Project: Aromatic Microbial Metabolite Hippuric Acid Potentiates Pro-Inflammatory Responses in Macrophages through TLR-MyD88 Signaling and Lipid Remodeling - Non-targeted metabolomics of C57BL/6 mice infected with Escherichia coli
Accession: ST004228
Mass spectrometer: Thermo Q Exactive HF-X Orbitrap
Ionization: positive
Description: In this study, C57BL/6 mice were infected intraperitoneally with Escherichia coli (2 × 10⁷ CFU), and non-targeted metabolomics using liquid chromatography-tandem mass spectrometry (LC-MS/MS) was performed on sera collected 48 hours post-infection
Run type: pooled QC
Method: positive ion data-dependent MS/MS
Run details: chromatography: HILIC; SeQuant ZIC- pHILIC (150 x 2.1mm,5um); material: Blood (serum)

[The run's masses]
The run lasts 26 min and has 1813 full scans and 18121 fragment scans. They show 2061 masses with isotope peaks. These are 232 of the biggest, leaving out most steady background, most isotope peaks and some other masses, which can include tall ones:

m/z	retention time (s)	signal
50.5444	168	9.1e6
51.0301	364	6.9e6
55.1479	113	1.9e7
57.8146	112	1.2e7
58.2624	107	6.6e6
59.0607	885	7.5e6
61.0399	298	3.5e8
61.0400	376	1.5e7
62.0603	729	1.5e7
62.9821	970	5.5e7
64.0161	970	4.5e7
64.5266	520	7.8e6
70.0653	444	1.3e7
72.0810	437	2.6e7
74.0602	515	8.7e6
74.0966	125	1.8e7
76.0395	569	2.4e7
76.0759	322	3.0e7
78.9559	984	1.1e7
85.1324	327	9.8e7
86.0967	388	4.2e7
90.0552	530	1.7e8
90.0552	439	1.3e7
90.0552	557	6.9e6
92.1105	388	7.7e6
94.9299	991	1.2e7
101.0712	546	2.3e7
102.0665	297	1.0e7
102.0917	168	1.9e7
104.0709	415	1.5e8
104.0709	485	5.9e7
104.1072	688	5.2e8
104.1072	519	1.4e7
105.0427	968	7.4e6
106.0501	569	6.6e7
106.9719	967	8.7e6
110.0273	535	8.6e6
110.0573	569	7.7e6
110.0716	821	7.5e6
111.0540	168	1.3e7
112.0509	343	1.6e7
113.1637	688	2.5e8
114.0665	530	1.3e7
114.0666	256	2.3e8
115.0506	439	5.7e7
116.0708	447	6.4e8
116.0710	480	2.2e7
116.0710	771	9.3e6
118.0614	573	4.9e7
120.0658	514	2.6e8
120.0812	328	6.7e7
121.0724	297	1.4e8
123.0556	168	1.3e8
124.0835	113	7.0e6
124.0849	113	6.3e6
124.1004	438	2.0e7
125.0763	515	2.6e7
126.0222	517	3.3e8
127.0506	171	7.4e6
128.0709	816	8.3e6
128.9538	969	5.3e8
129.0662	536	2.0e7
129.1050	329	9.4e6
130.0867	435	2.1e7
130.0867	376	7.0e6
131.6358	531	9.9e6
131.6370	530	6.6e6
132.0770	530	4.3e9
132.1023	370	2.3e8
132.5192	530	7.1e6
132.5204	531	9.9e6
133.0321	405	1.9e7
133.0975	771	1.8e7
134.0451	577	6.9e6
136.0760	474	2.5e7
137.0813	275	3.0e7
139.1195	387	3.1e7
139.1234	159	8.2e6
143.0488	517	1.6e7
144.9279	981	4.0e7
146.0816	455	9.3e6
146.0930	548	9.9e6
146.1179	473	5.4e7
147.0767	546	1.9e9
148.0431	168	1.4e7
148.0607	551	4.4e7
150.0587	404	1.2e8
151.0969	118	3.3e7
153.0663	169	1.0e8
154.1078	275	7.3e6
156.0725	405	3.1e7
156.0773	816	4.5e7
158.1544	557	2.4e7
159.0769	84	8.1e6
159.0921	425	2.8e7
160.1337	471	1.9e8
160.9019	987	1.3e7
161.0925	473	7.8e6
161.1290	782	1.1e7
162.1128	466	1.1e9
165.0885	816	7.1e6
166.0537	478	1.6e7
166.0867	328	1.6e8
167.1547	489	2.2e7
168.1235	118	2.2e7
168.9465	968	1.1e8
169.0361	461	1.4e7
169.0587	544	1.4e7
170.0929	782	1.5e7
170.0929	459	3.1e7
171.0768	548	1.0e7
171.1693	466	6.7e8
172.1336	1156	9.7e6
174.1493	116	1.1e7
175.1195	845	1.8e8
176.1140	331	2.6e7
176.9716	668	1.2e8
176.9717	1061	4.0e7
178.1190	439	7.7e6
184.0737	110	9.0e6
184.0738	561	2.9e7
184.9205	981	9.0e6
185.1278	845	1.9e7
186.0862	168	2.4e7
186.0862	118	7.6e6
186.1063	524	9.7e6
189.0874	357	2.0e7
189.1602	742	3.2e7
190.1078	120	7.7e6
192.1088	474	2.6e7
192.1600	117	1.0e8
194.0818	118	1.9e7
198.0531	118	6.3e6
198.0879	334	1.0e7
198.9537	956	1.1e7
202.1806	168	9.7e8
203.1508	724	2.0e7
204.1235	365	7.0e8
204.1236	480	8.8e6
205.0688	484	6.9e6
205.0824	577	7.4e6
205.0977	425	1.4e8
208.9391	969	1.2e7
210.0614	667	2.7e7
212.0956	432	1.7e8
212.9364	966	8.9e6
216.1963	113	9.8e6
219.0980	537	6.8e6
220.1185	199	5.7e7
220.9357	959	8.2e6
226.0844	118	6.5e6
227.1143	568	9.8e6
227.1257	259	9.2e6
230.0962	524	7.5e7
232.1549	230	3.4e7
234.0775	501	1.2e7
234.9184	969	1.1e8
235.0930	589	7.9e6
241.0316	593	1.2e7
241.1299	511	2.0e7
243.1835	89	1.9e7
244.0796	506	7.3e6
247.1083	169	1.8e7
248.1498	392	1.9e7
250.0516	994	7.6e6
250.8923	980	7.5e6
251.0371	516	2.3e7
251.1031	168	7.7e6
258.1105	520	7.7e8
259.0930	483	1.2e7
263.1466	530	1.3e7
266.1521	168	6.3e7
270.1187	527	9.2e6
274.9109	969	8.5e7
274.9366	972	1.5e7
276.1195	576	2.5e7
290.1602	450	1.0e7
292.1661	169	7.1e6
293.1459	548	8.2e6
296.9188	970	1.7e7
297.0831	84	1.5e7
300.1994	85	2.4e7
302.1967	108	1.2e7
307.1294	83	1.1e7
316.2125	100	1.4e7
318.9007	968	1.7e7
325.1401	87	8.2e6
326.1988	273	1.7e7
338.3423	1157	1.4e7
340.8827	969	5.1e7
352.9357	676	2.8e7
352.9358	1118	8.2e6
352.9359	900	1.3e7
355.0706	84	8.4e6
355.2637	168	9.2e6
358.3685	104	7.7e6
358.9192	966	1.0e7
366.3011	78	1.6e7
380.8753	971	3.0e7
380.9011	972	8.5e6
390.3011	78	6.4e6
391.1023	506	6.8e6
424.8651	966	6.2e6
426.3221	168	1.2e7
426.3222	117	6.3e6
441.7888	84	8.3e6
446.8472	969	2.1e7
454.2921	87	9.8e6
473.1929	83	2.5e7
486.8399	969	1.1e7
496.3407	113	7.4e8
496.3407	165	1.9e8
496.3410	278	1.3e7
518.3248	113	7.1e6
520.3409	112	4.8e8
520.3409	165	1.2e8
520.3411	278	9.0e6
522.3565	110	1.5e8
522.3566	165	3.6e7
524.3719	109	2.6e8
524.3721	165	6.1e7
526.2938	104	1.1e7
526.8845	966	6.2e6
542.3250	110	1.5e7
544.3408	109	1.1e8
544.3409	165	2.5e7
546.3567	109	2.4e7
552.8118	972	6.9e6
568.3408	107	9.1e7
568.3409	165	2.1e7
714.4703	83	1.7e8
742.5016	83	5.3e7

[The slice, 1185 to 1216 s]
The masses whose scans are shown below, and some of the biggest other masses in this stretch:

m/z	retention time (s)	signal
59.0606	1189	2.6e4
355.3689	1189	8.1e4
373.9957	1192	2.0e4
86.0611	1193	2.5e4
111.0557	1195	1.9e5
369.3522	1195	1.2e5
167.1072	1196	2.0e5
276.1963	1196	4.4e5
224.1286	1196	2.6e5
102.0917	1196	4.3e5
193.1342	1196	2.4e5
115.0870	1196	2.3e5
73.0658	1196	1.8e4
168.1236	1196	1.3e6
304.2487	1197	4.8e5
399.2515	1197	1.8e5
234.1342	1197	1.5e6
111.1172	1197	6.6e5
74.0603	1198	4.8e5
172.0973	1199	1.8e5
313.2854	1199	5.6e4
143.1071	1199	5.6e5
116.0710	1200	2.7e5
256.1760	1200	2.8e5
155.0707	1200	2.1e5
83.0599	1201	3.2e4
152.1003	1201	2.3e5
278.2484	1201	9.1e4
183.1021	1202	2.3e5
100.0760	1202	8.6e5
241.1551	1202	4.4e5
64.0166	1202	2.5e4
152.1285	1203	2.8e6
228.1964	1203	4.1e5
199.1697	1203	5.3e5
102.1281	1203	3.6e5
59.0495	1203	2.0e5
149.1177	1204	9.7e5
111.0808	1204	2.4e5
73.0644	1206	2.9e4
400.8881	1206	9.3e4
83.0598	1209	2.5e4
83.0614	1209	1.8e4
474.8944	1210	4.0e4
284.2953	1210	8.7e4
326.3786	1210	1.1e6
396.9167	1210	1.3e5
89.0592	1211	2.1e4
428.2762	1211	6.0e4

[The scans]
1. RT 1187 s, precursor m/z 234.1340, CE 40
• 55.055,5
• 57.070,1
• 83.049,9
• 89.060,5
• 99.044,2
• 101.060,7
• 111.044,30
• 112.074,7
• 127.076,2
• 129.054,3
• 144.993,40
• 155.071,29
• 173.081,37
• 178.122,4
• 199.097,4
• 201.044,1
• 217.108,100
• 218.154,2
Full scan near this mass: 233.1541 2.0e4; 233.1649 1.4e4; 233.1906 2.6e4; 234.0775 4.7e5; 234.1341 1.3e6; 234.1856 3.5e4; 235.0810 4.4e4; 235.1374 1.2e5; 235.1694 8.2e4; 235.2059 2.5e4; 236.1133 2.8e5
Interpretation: The ion is C10H20NO5+. (p = 1.00).
Fragment ions: m/z 217.108 C10H17O5+ (loss of NH3); m/z 199.097 C10H15O4+ (loss of H2O + NH3); m/z 173.081 C8H13O4+ (loss of C2H7NO); m/z 155.071 C8H11O3+; m/z 111.044 C6H7O2+; m/z 101.060 C5H9O2+ (loss of C5H11NO3); m/z 89.060 C4H9O2+ (loss of C6H11NO3); m/z 83.049 C5H7O+ (loss of C5H13NO4); m/z 55.055 C4H7+ (loss of C6H13NO5)

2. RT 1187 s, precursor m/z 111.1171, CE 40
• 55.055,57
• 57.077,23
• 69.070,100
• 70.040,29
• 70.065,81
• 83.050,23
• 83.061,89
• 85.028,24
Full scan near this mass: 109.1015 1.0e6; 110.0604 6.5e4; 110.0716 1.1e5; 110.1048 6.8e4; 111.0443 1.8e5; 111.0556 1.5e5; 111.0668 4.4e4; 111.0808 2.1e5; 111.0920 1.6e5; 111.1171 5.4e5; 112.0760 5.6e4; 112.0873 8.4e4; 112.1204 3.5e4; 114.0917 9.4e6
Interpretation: Neutral losses: C3H6 to 69.070, C4H8 to 55.055. Small ions: 69.070 C5H9+, 55.055 C4H7+. The spectrum may be mixed.

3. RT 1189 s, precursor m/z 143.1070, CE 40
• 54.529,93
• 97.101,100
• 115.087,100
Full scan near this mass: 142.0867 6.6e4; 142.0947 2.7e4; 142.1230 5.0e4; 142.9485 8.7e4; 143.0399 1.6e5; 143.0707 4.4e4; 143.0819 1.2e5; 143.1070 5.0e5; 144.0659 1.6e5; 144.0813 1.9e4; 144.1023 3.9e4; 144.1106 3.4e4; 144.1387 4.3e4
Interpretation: The ion is C8H15O2+.

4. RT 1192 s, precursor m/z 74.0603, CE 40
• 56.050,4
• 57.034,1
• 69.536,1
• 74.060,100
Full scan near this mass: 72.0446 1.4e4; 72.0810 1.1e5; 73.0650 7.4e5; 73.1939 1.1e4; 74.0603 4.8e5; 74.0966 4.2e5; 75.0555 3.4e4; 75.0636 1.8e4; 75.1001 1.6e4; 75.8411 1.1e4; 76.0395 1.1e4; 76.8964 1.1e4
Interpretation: Ion C3H8NO+, likely [M+H]+ of C3H7NO; structure open. (p = 0.97).
Chance of each structure for C3H7NO [M+H]+: Aminoacetone, CC(=O)CN (25%); Propanamide, CCC(N)=O (4%); 3-Aminopropanal, NCCC=O (3%); other (68%)
Fragment ions: m/z 74.060 C3H8NO+ (precursor); m/z 57.034 C3H5O+ (loss of NH3); m/z 56.050 C3H6N+ (loss of H2O)

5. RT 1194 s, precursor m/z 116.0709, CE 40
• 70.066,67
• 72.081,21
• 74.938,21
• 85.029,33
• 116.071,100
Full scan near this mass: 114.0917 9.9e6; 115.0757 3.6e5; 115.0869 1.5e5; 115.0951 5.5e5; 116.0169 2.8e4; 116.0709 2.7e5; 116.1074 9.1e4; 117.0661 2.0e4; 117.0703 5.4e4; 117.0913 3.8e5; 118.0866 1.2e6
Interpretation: Ion C5H10NO2+, likely [M+H]+ of C5H9NO2; structure open. (p = 0.78). Likely class: Carboxylic acids and derivatives.
Chance of each structure for C5H9NO2 [M+H]+: Proline, O=C(O)C1CCCN1 (30%); Allylglycine, C=CCC(N)C(=O)O (5%); other (65%)
Fragment ions: m/z 116.071 C5H10NO2+ (precursor); m/z 85.029 C4H5O2+ (loss of CH5N); m/z 72.081 C4H10N+ (loss of CO2); m/z 70.066 C4H8N+ (loss of CH2O2)

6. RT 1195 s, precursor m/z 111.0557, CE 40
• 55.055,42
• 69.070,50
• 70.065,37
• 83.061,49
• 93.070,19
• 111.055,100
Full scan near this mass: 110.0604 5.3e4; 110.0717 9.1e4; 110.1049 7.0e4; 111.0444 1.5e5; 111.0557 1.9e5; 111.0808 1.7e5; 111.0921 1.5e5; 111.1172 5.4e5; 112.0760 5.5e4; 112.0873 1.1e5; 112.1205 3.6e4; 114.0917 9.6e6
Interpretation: Ion C5H7N2O+, likely [M+H]+ of C5H6N2O; structure open. The spectrum may be mixed.

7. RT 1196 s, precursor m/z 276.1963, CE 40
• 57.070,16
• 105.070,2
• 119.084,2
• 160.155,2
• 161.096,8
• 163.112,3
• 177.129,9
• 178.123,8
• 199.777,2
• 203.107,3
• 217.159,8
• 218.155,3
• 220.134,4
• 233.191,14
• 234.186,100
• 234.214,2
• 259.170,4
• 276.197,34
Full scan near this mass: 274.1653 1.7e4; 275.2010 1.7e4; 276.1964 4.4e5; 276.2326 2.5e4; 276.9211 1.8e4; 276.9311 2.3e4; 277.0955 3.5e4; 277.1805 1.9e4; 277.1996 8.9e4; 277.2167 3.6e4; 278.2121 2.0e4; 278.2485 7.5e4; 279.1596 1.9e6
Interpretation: The ion is C17H26NO2+. (p = 0.93).
Fragment ions: m/z 276.197 C17H26NO2+ (precursor); m/z 234.186 C15H24NO+ (loss of C2H2O); m/z 233.191 C16H25O+ (loss of HNCO); m/z 217.159 C15H21O+ (loss of C2H5NO); m/z 178.123 C11H16NO+ (loss of C6H10O); m/z 161.096 C11H13O+ (loss of C6H13NO); m/z 57.070 C4H9+

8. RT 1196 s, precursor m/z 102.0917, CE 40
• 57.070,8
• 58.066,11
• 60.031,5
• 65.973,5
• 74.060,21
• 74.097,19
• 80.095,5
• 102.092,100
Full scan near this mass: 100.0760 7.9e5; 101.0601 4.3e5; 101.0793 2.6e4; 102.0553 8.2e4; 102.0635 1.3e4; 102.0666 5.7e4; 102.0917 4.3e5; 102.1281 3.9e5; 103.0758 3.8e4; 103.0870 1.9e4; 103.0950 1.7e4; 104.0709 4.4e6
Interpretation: The ion is C5H12NO+. (p = 1.00). Likely class: Carboxylic acids and derivatives.
Fragment ions: m/z 102.092 C5H12NO+ (precursor); m/z 74.097 C4H12N+ (loss of CO); m/z 74.060 C3H8NO+ (loss of C2H4); m/z 58.066 C3H8N+ (loss of C2H4O); m/z 57.070 C4H9+ (loss of CH3NO)

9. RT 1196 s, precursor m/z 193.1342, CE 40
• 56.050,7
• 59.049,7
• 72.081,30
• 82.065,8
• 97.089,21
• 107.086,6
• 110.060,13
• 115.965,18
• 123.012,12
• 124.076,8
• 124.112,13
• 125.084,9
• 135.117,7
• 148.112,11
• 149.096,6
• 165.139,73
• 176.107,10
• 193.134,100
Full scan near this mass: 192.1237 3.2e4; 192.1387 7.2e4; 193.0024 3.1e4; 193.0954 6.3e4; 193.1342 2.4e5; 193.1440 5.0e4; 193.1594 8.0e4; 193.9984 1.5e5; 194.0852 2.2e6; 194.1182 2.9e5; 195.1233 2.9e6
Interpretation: The ion is C11H17N2O+. (p = 0.94).
Fragment ions: m/z 193.134 C11H17N2O+ (precursor); m/z 176.107 C11H14NO+ (loss of NH3); m/z 165.139 C10H17N2+ (loss of CO); m/z 149.096 C10H13O+ (loss of CH4N2); m/z 148.112 C10H14N+ (loss of CH3NO); m/z 135.117 C10H15+ (loss of CH2N2O); m/z 124.112 C8H14N+ (loss of C3H3NO); m/z 124.076 C7H10NO+ (loss of C4H7N); m/z 110.060 C6H8NO+ (loss of C5H9N); m/z 107.086 C8H11+ (loss of C3H6N2O); m/z 82.065 C5H8N+ (loss of C6H9NO); m/z 72.081 C4H10N+ (loss of C7H7NO); m/z 59.049 C3H7O+ (loss of C8H10N2); m/z 56.050 C3H6N+ (loss of C8H11NO)

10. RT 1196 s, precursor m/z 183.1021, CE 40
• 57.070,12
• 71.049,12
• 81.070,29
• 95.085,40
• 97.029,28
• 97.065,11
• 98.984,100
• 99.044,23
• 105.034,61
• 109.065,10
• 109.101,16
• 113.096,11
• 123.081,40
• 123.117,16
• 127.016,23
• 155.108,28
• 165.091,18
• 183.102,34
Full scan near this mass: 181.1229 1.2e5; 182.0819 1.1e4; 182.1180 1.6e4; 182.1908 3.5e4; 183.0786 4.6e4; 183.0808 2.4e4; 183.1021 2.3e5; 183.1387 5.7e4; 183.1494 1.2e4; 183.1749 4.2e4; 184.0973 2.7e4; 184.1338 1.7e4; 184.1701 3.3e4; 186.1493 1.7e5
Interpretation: Ion C10H15O3+, likely [M+H]+ of C10H14O3; structure open. (p = 0.77).
Fragment ions: m/z 183.102 C10H15O3+ (precursor); m/z 165.091 C10H13O2+ (loss of H2O); m/z 155.108 C9H15O2+ (loss of CO); m/z 123.081 C8H11O+ (loss of C2H4O2); m/z 113.096 C7H13O+ (loss of C3H2O2); m/z 109.101 C8H13+ (loss of C2H2O3); m/z 109.065 C7H9O+ (loss of C3H6O2); m/z 105.034 C7H5O+; m/z 99.044 C5H7O2+ (loss of C5H8O); m/z 97.065 C6H9O+ (loss of C4H6O2); m/z 97.029 C5H5O2+ (loss of C5H10O); m/z 95.085 C7H11+ (loss of C3H4O3); m/z 81.070 C6H9+ (loss of C4H6O3); m/z 71.049 C4H7O+ (loss of C6H8O2); m/z 57.070 C4H9+ (loss of C6H6O3)

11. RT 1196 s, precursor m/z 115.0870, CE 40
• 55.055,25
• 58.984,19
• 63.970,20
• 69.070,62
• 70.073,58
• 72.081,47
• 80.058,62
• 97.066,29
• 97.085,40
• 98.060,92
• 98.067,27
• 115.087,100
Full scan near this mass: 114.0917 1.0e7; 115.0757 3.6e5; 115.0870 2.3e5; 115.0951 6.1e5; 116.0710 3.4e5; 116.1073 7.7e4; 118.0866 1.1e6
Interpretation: Neutral losses: NH3 to 98.060, HNCO to 72.081. Small ions: 98.060 C5H8NO+, 72.081 C4H10N+, 69.070 C5H9+, 55.055 C4H7+. The spectrum may be mixed.

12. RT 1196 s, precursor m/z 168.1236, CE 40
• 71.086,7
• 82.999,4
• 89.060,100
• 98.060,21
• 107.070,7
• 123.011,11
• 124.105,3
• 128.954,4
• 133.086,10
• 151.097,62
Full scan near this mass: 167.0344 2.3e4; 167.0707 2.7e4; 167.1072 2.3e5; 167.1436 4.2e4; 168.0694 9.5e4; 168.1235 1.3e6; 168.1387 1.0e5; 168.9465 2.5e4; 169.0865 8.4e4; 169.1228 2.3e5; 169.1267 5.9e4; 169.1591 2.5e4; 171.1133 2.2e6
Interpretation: The ion is C6H18NO4+. (p = 1.00). Likely class: Organooxygen compounds.
Fragment ions: m/z 151.097 C6H15O4+ (loss of NH3); m/z 133.086 C6H13O3+ (loss of H2O + NH3); m/z 107.070 C4H11O3+ (loss of C2H7NO); m/z 89.060 C4H9O2+; m/z 71.086 C5H11+

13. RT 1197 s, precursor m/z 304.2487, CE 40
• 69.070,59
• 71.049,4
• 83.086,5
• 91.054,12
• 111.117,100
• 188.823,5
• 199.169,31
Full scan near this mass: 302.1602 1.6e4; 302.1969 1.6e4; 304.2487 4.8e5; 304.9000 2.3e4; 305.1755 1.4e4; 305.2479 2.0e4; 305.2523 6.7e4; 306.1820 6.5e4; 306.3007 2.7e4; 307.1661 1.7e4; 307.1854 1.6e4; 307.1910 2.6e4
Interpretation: The ion is C16H34NO4+. (p = 1.00). Likely class: Carboxylic acids and derivatives.
Fragment ions: m/z 199.169 C12H23O2+ (loss of C4H11NO2); m/z 111.117 C8H15+ (loss of C8H19NO4); m/z 91.054 C7H7+; m/z 83.086 C6H11+; m/z 71.049 C4H7O+; m/z 69.070 C5H9+

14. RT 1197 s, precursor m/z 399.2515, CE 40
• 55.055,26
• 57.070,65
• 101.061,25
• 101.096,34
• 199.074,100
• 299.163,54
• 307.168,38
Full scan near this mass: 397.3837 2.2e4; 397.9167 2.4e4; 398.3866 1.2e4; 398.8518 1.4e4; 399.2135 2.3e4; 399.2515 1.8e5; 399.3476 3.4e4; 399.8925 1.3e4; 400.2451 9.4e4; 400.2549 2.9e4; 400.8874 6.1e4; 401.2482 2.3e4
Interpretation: C18H39O7P, [M+H]+: Tri(butoxyethyl)phosphate or an isomer (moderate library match). CCCCOCCOP(=O)(OCCOCCCC)OCCOCCCC. (Organic acids and derivatives > Organic phosphoric acids and derivatives).
Fragment ions: m/z 299.163 C12H28O6P+ (loss of C6H12O); m/z 199.074 C6H16O5P+; m/z 101.096 C6H13O+; m/z 57.070 C4H9+; m/z 55.055 C4H7+

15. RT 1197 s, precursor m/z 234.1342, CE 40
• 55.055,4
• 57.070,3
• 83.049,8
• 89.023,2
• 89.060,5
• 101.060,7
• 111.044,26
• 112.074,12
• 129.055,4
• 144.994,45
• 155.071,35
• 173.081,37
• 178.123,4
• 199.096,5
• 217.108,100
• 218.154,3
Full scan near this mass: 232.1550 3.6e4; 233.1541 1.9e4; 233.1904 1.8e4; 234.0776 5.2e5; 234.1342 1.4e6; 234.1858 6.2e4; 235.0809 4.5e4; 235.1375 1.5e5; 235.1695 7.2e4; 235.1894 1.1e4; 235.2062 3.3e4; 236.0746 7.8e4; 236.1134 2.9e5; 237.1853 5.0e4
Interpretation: The ion is C10H20NO5+. (p = 1.00).
Fragment ions: m/z 217.108 C10H17O5+ (loss of NH3); m/z 199.096 C10H15O4+ (loss of H2O + NH3); m/z 173.081 C8H13O4+ (loss of C2H7NO); m/z 155.071 C8H11O3+; m/z 111.044 C6H7O2+; m/z 101.060 C5H9O2+ (loss of C5H11NO3); m/z 89.060 C4H9O2+ (loss of C6H11NO3); m/z 83.049 C5H7O+ (loss of C5H13NO4)

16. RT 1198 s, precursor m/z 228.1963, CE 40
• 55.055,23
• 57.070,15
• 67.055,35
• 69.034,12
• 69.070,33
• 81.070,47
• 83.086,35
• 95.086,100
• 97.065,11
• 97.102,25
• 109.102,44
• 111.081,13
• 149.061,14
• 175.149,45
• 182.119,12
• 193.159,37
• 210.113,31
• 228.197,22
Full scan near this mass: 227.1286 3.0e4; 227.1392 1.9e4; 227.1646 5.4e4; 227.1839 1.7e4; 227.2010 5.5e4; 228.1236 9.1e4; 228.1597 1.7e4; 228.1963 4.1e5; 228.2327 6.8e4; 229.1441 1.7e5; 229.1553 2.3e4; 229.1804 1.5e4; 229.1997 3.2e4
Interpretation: The ion is C13H26NO2+. (p = 1.00).
Fragment ions: m/z 228.197 C13H26NO2+ (precursor); m/z 193.159 C13H21O+ (loss of H2O + NH3); m/z 175.149 C13H19+ (loss of 2 H2O + NH3); m/z 111.081 C7H11O+ (loss of C6H15NO); m/z 109.102 C8H13+ (loss of C5H13NO2); m/z 97.102 C7H13+ (loss of C6H13NO2); m/z 97.065 C6H9O+ (loss of C7H17NO); m/z 95.086 C7H11+ (loss of C6H15NO2); m/z 83.086 C6H11+ (loss of C7H15NO2); m/z 81.070 C6H9+ (loss of C7H17NO2); m/z 69.070 C5H9+ (loss of C8H17NO2); m/z 69.034 C4H5O+ (loss of C9H21NO); m/z 67.055 C5H7+ (loss of C8H19NO2); m/z 57.070 C4H9+ (loss of C9H17NO2); m/z 55.055 C4H7+ (loss of C9H19NO2)

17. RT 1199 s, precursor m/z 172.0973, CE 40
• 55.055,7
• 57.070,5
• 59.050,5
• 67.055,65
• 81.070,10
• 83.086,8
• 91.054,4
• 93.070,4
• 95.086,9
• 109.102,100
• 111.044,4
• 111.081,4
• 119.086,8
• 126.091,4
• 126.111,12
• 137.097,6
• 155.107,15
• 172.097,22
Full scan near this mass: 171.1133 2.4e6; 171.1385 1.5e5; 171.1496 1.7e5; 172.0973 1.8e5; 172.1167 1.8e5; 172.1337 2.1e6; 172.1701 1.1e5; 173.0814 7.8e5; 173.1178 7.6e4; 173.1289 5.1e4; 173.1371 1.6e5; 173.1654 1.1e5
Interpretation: The ion is C8H14NO3+. The spectrum may be mixed.

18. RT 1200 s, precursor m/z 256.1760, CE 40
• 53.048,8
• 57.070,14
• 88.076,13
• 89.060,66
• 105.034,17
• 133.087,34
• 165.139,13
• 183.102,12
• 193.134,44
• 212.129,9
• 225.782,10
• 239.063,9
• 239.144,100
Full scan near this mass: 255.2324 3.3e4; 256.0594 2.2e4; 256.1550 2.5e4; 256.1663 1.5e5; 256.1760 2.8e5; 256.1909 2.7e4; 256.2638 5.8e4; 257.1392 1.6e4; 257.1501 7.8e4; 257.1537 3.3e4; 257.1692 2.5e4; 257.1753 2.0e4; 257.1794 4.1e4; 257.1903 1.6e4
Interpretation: The ion is C10H26NO6+. A better scan would help confirm this. The spectrum may be mixed.

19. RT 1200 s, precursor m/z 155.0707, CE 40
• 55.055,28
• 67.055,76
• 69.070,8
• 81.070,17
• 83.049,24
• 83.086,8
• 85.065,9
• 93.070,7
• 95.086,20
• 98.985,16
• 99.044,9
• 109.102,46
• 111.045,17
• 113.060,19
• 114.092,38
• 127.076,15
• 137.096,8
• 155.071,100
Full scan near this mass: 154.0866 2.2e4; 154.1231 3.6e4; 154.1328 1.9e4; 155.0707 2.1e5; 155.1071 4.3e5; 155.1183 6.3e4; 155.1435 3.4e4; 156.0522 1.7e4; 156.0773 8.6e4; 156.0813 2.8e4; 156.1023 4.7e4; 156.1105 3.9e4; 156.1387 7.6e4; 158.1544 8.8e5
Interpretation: The ion is C8H11O3+. May be an in-source fragment. (p = 0.96).
Fragment ions: m/z 155.071 C8H11O3+ (precursor); m/z 127.076 C7H11O2+ (loss of CO); m/z 113.060 C6H9O2+ (loss of C2H2O); m/z 111.045 C6H7O2+ (loss of C2H4O); m/z 99.044 C5H7O2+ (loss of C3H4O); m/z 93.070 C7H9+ (loss of CH2O3); m/z 85.065 C5H9O+ (loss of C3H2O2); m/z 83.086 C6H11+ (loss of C2O3); m/z 83.049 C5H7O+ (loss of C3H4O2); m/z 81.070 C6H9+ (loss of C2H2O3); m/z 69.070 C5H9+ (loss of C3H2O3); m/z 67.055 C5H7+ (loss of C3H4O3); m/z 55.055 C4H7+ (loss of C4H4O3)

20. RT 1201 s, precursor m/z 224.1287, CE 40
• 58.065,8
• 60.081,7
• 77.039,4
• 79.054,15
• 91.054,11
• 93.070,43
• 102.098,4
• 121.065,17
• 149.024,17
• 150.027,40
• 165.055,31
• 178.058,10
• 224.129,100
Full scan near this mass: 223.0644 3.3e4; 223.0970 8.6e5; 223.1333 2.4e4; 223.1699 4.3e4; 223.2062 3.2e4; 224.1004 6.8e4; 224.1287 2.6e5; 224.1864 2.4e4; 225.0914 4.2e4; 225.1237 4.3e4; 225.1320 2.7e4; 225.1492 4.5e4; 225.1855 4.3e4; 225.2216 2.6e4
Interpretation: The ion is C12H18NO3+. (p = 1.00).
Chance of each structure for C12H18NO3 [M]+: tyrosine betaine, C[N+](C)(C)C(Cc1ccc(O)cc1)C(=O)O (10%); C[N+](C)(C)CC(OC(=O)O)c1ccccc1 (in silico) (5%); other (85%)
Fragment ions: m/z 224.129 C12H18NO3+ (precursor); m/z 165.055 C9H9O3+ (loss of C3H9N); m/z 121.065 C8H9O+ (loss of C4H9NO2); m/z 93.070 C7H9+ (loss of C5H9NO3); m/z 91.054 C7H7+ (loss of C5H11NO3); m/z 79.054 C6H7+ (loss of C6H11NO3); m/z 77.039 C6H5+ (loss of C6H13NO3); m/z 60.081 C3H10N+ (loss of C9H8O3); m/z 58.065 C3H8N+ (loss of C9H10O3)

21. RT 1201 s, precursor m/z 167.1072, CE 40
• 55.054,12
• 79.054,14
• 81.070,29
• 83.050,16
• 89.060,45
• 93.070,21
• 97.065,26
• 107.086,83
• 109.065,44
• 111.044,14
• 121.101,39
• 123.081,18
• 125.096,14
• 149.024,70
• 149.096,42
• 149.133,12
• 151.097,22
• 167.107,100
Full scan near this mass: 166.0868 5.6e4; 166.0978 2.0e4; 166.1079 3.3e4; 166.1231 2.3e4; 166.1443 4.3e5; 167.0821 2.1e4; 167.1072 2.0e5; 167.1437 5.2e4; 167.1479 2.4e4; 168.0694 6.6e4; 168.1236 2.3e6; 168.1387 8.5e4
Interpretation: Ion C10H15O2+, likely [M+H]+ of C10H14O2; structure open. (p = 0.86).
Fragment ions: m/z 167.107 C10H15O2+ (precursor); m/z 149.096 C10H13O+ (loss of H2O); m/z 125.096 C8H13O+ (loss of C2H2O); m/z 123.081 C8H11O+ (loss of C2H4O); m/z 121.101 C9H13+ (loss of CH2O2); m/z 111.044 C6H7O2+ (loss of C4H8); m/z 109.065 C7H9O+ (loss of C3H6O); m/z 107.086 C8H11+ (loss of C2H4O2); m/z 97.065 C6H9O+ (loss of C4H6O); m/z 93.070 C7H9+ (loss of C3H6O2); m/z 83.050 C5H7O+ (loss of C5H8O); m/z 81.070 C6H9+ (loss of C4H6O2); m/z 79.054 C6H7+ (loss of C4H8O2); m/z 55.054 C4H7+ (loss of C6H8O2)

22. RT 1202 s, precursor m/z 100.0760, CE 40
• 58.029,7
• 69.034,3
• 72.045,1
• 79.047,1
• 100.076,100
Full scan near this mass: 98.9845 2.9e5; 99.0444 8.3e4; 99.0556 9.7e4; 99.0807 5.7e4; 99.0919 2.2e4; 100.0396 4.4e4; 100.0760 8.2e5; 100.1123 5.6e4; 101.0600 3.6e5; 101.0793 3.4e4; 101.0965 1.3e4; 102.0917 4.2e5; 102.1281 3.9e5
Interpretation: The ion is C5H10NO+. (p = 0.99).
Chance of each structure: Methyl 4-aminobutyrate, COC(=O)CCCN as [M+H-H2O]+ (28%); N-methylcyclopropanecarboxamide, CNC(=O)C1CC1 as [M+H]+ (10%); other (62%)
Fragment ions: m/z 100.076 C5H10NO+ (precursor); m/z 72.045 C3H6NO+ (loss of C2H4); m/z 69.034 C4H5O+ (loss of CH5N); m/z 58.029 C2H4NO+ (loss of C3H6)

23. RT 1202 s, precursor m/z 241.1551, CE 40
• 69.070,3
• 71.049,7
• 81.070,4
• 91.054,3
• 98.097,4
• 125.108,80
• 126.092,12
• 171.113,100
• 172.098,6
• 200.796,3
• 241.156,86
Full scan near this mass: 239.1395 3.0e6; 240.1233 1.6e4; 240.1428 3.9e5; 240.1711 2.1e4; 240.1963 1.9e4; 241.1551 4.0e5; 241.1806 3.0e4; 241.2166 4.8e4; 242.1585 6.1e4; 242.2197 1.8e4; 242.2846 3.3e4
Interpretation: The ion is C12H21N2O3+. (p = 0.91). Likely class: Carboxylic acids and derivatives.
Fragment ions: m/z 241.156 C12H21N2O3+ (precursor); m/z 172.098 C8H14NO3+ (loss of C4H7N); m/z 171.113 C8H15N2O2+ (loss of C4H6O); m/z 126.092 C7H12NO+ (loss of C5H9NO2); m/z 125.108 C7H13N2+ (loss of C5H8O3); m/z 81.070 C6H9+ (loss of C6H12N2O3); m/z 71.049 C4H7O+ (loss of C8H14N2O2)

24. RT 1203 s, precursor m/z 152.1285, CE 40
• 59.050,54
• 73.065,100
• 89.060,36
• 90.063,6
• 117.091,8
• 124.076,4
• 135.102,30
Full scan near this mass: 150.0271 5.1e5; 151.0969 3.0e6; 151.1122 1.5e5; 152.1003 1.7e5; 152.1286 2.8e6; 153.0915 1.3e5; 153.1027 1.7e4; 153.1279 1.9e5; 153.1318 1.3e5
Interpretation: Ion C6H18NO3+, likely [M+NH4]+ of C6H14O3; structure open. (p = 0.97). Likely class: Organooxygen compounds.
Chance of each structure for C6H14O3 [M+NH4]+: 2-(2-Ethoxyethoxy)ethanol, CCOCCOCCO (60%); other (40%)
Fragment ions: m/z 135.102 C6H15O3+ (loss of NH3); m/z 117.091 C6H13O2+ (loss of H2O + NH3); m/z 89.060 C4H9O2+; m/z 73.065 C4H9O+; m/z 59.050 C3H7O+

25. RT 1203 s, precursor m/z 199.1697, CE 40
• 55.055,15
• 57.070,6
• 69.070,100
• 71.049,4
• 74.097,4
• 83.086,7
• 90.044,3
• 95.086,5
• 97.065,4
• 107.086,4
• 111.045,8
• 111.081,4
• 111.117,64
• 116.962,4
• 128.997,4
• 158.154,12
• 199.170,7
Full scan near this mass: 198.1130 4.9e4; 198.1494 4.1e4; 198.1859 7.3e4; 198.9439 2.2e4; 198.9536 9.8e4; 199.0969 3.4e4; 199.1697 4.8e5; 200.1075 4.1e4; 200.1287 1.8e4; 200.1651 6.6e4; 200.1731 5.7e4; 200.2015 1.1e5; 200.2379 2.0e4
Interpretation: The ion is C12H23O2+. (p = 1.00).
Fragment ions: m/z 199.170 C12H23O2+ (precursor); m/z 111.117 C8H15+ (loss of C4H8O2); m/z 95.086 C7H11+ (loss of C5H12O2); m/z 83.086 C6H11+ (loss of C6H12O2); m/z 71.049 C4H7O+ (loss of C8H16O); m/z 69.070 C5H9+ (loss of C7H14O2); m/z 57.070 C4H9+ (loss of C8H14O2); m/z 55.055 C4H7+ (loss of C8H16O2)

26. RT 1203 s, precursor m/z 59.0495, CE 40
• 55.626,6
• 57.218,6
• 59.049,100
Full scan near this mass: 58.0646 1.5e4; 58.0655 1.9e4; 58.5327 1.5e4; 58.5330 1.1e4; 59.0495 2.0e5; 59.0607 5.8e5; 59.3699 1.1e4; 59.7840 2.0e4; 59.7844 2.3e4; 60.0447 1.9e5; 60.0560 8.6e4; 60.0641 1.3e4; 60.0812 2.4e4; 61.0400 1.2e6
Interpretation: The ion is C3H7O+. May be an in-source fragment. The spectrum may be mixed.

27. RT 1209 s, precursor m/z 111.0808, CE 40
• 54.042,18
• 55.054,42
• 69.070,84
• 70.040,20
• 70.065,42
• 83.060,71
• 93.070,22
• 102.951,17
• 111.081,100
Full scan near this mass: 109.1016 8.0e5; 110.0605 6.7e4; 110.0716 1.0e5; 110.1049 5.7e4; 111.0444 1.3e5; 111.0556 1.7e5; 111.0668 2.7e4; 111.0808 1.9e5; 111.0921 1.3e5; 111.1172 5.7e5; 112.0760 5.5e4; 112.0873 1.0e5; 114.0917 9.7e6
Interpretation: Neutral losses: C2H2O to 69.070. Small ions: 93.070 C7H9+, 83.060 C4H7N2+, 70.065 C4H8N+, 70.040 C2H4N3+, 69.070 C5H9+, 55.054 C4H7+. Often a marker: 70.065 (proline immonium); isomers are possible. The spectrum may be mixed.

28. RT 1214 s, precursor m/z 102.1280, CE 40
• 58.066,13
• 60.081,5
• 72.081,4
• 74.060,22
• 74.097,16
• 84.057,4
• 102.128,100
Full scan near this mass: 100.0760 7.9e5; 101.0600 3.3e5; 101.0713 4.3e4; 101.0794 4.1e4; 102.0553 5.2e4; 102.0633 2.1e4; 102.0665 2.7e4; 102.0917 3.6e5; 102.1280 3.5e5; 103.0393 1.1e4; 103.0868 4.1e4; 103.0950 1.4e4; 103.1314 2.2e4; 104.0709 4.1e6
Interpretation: Ion C6H16N+, likely [M+H]+ of C6H15N; structure open. (p = 0.81) Likely class: Organonitrogen compounds. A better scan would help confirm this. The spectrum may be mixed.
Chance of each structure for C6H15N [M+H]+: Triethylamine, CCN(CC)CC (34%); hexylamine, CCCCCCN (8%); 1,3-Dimethylbutylamine, CC(C)CC(C)N (7%); N-ethyl-N-methylpropan-1-amine, CCCN(C)CC (6%); Diisopropylamine, CC(C)NC(C)C (3%); other (42%)
Fragment ions: m/z 102.128 C6H16N+ (precursor); m/z 74.097 C4H12N+ (loss of C2H4); m/z 72.081 C4H10N+ (loss of C2H6); m/z 60.081 C3H10N+ (loss of C3H6); m/z 58.066 C3H8N+ (loss of C3H8)

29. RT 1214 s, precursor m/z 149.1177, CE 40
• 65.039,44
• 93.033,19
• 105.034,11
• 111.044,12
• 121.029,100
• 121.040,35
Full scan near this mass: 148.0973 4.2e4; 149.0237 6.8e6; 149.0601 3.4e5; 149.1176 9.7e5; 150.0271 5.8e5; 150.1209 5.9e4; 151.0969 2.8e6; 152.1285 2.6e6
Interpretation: Ion formula probably C7H17O3+. The spectrum may be mixed.

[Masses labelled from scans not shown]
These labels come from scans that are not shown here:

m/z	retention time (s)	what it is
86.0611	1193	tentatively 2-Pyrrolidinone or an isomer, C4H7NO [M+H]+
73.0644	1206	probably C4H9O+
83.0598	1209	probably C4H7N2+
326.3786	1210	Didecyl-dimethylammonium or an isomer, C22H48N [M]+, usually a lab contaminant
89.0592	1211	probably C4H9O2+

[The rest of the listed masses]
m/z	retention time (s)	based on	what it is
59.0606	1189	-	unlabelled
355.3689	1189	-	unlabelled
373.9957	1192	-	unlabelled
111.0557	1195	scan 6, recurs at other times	probably C5H6N2O [M+H]+ (the spectrum may be mixed) (perhaps background, or a peak's tail)
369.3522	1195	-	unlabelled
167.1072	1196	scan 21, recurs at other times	probably C10H14O2 [M+H]+ (perhaps background, or a peak's tail)
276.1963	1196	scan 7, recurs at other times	C17H26NO2+ (perhaps background, or a peak's tail)
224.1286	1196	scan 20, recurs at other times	C12H18NO3+ (perhaps background, or a peak's tail)
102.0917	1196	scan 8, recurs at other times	C5H12NO+ (perhaps background, or a peak's tail)
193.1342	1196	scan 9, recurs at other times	C11H17N2O+ (perhaps background, or a peak's tail)
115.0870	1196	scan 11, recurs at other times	unlabelled (perhaps background, or a peak's tail)
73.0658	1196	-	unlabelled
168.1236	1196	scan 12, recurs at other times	C6H18NO4+ (perhaps background, or a peak's tail)
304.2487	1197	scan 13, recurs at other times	C16H34NO4+ (perhaps background, or a peak's tail)
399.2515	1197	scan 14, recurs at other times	tentatively Tri(butoxyethyl)phosphate or an isomer, C18H39O7P [M+H]+, usually a lab contaminant (perhaps background, or a peak's tail)
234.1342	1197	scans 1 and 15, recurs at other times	C10H20NO5+ (perhaps background, or a peak's tail)
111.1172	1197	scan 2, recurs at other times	unlabelled (perhaps background, or a peak's tail)
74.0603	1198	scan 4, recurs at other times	probably C3H7NO [M+H]+ (perhaps background, or a peak's tail)
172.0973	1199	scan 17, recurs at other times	probably C8H14NO3+ (the spectrum may be mixed) (perhaps background, or a peak's tail)
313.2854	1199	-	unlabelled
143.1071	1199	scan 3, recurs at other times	probably C8H15O2+ (perhaps background, or a peak's tail)
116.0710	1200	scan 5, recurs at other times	probably C5H9NO2 [M+H]+ (perhaps background, or a peak's tail)
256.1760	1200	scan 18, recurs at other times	probably C10H26NO6+ (the spectrum may be mixed) (perhaps background, or a peak's tail)
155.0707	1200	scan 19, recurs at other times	C8H11O3+ (perhaps background, or a peak's tail)
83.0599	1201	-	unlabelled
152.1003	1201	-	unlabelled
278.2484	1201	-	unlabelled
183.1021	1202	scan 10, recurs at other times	probably C10H14O3 [M+H]+ (perhaps background, or a peak's tail)
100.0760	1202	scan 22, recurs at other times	C5H10NO+ (perhaps background, or a peak's tail)
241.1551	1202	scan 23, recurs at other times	C12H21N2O3+ (perhaps background, or a peak's tail)
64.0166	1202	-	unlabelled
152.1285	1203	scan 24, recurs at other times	probably C6H14O3 [M+NH4]+ (perhaps background, or a peak's tail)
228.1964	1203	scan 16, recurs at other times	C13H26NO2+ (perhaps background, or a peak's tail)
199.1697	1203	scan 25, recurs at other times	C12H23O2+ (perhaps background, or a peak's tail)
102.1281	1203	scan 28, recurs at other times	probably C6H15N [M+H]+ (the spectrum may be mixed) (perhaps background, or a peak's tail)
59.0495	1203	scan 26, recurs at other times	probably C3H7O+ (the spectrum may be mixed) (perhaps background, or a peak's tail)
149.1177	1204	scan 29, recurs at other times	tentatively C7H17O3+ (the spectrum may be mixed) (perhaps background, or a peak's tail)
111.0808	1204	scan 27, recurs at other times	unlabelled (perhaps background, or a peak's tail)
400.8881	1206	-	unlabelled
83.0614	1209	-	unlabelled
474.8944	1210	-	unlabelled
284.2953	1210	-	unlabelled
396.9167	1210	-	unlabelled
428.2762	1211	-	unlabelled